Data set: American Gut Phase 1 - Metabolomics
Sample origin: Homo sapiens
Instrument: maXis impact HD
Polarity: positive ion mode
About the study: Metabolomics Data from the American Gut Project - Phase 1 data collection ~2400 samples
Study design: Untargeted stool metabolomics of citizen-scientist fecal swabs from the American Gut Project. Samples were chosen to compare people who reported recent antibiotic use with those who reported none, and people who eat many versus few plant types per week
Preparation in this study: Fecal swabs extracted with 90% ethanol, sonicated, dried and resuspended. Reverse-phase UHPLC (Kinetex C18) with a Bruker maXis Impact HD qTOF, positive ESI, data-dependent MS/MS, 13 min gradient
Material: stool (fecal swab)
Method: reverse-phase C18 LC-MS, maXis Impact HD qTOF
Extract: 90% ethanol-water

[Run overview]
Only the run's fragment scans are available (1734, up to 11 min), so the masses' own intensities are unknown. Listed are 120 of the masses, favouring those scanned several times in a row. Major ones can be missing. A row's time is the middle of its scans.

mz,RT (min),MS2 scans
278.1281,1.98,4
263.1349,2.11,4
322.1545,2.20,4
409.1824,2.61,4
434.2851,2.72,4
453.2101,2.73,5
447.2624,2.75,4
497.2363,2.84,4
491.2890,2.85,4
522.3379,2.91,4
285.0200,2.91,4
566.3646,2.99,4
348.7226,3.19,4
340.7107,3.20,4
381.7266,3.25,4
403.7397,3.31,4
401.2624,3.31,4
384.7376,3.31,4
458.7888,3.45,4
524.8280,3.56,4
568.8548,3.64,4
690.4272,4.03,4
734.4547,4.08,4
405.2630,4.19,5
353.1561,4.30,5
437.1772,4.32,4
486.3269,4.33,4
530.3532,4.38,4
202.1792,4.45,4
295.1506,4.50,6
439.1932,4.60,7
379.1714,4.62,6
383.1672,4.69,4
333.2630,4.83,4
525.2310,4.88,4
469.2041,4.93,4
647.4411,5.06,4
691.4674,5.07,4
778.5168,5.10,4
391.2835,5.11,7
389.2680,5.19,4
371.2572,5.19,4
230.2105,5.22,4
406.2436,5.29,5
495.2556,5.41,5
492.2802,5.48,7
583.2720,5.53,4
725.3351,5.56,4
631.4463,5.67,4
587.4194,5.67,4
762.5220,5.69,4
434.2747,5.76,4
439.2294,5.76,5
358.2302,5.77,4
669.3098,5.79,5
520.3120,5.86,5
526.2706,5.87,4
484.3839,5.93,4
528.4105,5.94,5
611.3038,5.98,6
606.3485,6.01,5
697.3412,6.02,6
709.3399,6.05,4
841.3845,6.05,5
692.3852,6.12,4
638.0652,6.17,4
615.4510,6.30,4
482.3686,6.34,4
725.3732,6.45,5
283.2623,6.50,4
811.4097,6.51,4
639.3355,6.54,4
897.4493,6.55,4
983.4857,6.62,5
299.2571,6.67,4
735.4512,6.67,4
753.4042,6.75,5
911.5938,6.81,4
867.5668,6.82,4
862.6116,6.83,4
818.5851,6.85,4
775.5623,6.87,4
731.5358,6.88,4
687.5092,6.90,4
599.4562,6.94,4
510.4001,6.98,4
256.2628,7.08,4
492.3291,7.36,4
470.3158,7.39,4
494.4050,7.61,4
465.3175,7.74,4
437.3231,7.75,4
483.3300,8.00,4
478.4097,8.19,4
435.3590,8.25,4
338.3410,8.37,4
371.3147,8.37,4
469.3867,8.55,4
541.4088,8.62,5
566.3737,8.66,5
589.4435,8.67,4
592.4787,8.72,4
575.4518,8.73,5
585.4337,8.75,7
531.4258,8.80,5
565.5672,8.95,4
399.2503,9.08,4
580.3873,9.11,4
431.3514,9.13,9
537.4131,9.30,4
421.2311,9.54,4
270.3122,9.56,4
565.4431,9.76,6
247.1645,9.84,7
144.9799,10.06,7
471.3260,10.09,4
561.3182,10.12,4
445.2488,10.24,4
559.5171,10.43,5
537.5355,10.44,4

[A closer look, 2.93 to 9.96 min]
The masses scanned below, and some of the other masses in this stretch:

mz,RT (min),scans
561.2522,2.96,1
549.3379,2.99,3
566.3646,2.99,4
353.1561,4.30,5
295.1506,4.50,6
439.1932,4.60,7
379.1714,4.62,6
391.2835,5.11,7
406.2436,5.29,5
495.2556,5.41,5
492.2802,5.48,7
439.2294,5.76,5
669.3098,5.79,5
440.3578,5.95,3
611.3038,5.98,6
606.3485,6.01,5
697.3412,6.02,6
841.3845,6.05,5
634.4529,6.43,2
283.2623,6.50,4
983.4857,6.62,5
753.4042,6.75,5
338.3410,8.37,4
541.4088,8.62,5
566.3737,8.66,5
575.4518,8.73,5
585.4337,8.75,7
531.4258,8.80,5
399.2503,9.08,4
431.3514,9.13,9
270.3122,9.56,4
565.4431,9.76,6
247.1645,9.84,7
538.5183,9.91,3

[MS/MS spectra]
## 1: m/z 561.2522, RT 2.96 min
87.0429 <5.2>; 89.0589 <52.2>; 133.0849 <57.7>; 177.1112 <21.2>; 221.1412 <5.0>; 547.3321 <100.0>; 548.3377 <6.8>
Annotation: Small ions: 89.0589 C4H9O2+, 87.0429 C4H7O2+. Often a marker: 89.0589 (polyethylene glycol unit); isomers are possible. No confident formula. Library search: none.

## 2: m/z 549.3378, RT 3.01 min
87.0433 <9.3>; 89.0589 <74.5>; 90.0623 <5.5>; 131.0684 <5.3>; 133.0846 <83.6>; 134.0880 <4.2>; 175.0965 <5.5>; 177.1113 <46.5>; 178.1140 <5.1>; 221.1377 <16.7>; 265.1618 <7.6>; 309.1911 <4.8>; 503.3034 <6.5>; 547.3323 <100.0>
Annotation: Small ions: 89.0589 C4H9O2+, 87.0433 C4H7O2+. Often a marker: 89.0589 (polyethylene glycol unit); isomers are possible. No confident formula. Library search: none.

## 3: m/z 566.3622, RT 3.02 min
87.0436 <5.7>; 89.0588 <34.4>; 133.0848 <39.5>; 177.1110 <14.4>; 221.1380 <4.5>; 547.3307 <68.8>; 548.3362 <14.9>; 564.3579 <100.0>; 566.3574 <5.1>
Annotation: Small ions: 89.0588 C4H9O2+, 87.0436 C4H7O2+. Often a marker: 89.0588 (polyethylene glycol unit); isomers are possible. No confident formula. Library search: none.

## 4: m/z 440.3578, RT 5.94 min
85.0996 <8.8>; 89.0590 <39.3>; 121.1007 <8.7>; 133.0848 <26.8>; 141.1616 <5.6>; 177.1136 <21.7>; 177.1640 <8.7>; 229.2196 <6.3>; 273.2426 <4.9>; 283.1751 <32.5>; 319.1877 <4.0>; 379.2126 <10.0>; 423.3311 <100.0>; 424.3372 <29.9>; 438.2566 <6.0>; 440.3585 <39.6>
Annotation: The ion is C22H50NO7+. Class: Organooxygen compounds.
Peaks:
  m/z 440.3585 C22H50NO7+ (precursor)
  m/z 423.3311 C22H47O7+ loss of NH3
  m/z 283.1751 C12H27O7+
  m/z 177.1640 C13H21+
  m/z 177.1136 C11H15NO+•
  m/z 133.0848 C6H13O3+
  m/z 121.1007 C9H13+
  m/z 89.0590 C4H9O2+

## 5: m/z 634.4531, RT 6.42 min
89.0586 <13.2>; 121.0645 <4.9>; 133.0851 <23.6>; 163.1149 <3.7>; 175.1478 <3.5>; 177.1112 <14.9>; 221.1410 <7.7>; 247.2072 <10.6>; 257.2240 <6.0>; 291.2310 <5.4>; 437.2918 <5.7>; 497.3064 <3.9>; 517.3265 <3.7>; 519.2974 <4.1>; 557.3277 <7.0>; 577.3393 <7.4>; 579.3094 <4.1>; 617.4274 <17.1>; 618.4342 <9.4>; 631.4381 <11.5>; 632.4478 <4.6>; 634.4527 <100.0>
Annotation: The ion is C33H64NO10+.
Peaks:
  m/z 634.4527 C33H64NO10+ (precursor)
  m/z 617.4274 C33H61O10+ loss of NH3
  m/z 517.3265 C26H47NO9+•
  m/z 291.2310 C19H31O2+
  m/z 221.1410 C13H19NO2+•
  m/z 177.1112 C8H17O4+
  m/z 175.1478 C13H19+
  m/z 133.0851 C6H13O3+
  m/z 121.0645 C8H9O+
  m/z 89.0586 C4H9O2+

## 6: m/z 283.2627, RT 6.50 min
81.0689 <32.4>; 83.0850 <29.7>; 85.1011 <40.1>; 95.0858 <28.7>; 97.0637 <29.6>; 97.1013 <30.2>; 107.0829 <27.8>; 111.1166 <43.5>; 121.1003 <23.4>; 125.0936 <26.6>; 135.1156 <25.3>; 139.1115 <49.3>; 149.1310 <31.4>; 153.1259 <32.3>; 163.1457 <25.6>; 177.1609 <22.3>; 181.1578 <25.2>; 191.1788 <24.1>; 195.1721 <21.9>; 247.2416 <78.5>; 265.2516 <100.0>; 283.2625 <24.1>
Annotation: The ion is C18H35O2+.
Peaks:
  m/z 283.2625 C18H35O2+ (precursor)
  m/z 265.2516 C18H33O+ loss of H2O
  m/z 247.2416 C18H31+ loss of 2 H2O
  m/z 181.1578 C12H21O+
  m/z 139.1115 C9H15O+
  m/z 135.1156 C10H15+
  m/z 121.1003 C9H13+
  m/z 111.1166 C8H15+
  m/z 97.1013 C7H13+
  m/z 97.0637 C6H9O+
  m/z 95.0858 C7H11+
  m/z 85.1011 C6H13+
  m/z 83.0850 C6H11+
  m/z 81.0689 C6H9+

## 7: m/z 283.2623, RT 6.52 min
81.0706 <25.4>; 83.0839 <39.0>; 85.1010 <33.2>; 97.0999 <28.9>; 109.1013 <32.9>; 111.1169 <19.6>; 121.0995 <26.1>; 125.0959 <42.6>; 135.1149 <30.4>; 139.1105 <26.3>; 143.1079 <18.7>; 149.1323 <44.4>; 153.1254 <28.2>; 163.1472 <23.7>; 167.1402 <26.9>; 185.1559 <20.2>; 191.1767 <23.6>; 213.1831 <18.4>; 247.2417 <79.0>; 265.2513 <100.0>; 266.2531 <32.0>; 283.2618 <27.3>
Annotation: The ion is C18H35O2+.
Peaks:
  m/z 283.2618 C18H35O2+ (precursor)
  m/z 265.2513 C18H33O+ loss of H2O
  m/z 247.2417 C18H31+ loss of 2 H2O
  m/z 149.1323 C11H17+
  m/z 139.1105 C9H15O+
  m/z 125.0959 C8H13O+
  m/z 111.1169 C8H15+
  m/z 109.1013 C8H13+
  m/z 85.1010 C6H13+
  m/z 81.0706 C6H9+

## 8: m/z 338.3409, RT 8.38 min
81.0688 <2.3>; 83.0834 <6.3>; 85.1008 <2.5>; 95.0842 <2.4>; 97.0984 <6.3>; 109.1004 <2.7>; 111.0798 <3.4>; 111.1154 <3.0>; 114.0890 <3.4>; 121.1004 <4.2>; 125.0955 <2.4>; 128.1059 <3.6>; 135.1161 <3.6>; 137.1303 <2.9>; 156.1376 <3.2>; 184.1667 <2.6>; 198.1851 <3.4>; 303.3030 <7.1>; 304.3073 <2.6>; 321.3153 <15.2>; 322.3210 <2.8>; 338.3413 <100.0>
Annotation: Ion C22H44NO+, likely [M+H]+ of C22H43NO; structure open. Class: Fatty Acyls.
Peaks:
  m/z 338.3413 C22H44NO+ (precursor)
  m/z 321.3153 C22H41O+ loss of NH3
  m/z 303.3030 C22H39+ loss of H2O + NH3
  m/z 198.1851 C12H24NO+
  m/z 156.1376 C9H18NO+
  m/z 135.1161 C10H15+
  m/z 128.1059 C7H14NO+
  m/z 125.0955 C8H13O+
  m/z 121.1004 C9H13+
  m/z 111.0798 C7H11O+
  m/z 109.1004 C8H13+
  m/z 85.1008 C6H13+
  m/z 81.0688 C6H9+

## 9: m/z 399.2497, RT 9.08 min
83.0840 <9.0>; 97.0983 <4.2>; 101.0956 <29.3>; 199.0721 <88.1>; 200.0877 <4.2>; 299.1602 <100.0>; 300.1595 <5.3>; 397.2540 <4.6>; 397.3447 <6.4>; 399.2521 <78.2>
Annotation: Level 2: Tri(butoxyethyl)phosphate | C18H39O7P | [M+H]+ | CCCCOCCOP(=O)(OCCOCCCC)OCCOCCCC. Belongs to Organic phosphoric acids and derivatives.
Peaks:
  m/z 399.2521 C18H40O7P+ (precursor)
  m/z 299.1602 C12H28O6P+
  m/z 199.0721 C6H16O5P+
  m/z 101.0956 C6H13O+

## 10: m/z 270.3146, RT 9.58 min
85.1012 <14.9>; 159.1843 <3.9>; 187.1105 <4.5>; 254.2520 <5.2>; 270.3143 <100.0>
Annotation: The ion is C18H40N+. Class: Organonitrogen compounds.
Peaks:
  m/z 270.3143 C18H40N+ (precursor)
  m/z 85.1012 C6H13+

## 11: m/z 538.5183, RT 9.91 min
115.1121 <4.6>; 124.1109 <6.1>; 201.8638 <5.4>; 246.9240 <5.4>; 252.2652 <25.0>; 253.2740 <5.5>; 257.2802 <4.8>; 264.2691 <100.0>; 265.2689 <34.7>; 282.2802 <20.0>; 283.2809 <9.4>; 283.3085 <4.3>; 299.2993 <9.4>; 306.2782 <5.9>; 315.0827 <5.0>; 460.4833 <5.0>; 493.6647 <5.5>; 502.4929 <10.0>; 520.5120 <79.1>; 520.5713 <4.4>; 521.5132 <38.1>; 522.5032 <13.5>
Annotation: ceramide; Cer 18:1;O2/16:0; C34H67NO3; [M+H]+.
Peaks:
  m/z 282.2802 C18H36NO+
  m/z 264.2691 C18H34N+
  m/z 124.1109 C8H14N+
  m/z 115.1121 C7H15O+

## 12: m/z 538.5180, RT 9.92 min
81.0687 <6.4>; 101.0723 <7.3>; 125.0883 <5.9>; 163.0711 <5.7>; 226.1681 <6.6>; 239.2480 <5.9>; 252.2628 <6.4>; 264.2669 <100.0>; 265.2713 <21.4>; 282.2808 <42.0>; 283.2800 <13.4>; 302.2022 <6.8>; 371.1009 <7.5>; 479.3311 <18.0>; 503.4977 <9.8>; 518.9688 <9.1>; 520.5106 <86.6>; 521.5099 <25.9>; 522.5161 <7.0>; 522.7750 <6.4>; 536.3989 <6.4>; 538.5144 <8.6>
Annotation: ceramide; Cer 18:1;O2/16:0; C34H67NO3; [M+H]+.
Peaks:
  m/z 538.5144 C34H68NO3+ (precursor)
  m/z 520.5106 C34H66NO2+ loss of H2O
  m/z 264.2669 C18H34N+
  m/z 81.0687 C6H9+

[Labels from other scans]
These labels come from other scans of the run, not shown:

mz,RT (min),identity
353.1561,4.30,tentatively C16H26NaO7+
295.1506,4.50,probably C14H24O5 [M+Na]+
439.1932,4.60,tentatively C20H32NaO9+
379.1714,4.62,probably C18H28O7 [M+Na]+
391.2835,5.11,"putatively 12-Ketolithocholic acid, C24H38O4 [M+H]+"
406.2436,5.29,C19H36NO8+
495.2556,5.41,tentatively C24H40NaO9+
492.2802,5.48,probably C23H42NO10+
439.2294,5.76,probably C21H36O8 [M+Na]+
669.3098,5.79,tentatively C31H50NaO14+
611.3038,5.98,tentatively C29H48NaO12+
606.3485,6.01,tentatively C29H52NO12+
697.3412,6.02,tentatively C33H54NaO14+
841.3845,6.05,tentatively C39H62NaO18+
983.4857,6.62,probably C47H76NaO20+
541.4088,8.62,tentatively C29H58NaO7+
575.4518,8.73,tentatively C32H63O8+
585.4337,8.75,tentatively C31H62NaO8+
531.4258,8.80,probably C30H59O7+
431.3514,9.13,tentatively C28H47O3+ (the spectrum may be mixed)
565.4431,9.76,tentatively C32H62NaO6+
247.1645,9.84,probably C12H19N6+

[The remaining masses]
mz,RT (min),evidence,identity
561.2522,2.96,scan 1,unassigned
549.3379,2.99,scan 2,unassigned
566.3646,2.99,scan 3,unassigned
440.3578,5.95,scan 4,"C22H50NO7+, in a PEG-type series, so probably a contaminant"
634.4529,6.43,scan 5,"C33H64NO10+, in a PEG-type series, so probably a contaminant"
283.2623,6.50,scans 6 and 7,C18H35O2+
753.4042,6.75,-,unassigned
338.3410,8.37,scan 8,probably C22H43NO [M+H]+
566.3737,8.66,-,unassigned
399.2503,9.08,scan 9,"putatively Tri(butoxyethyl)phosphate, C18H39O7P [M+H]+, usually a lab contaminant"
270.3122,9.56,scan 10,C18H40N+
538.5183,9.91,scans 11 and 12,"Cer 18:1;O2/16:0, C34H67NO3 [M+H]+"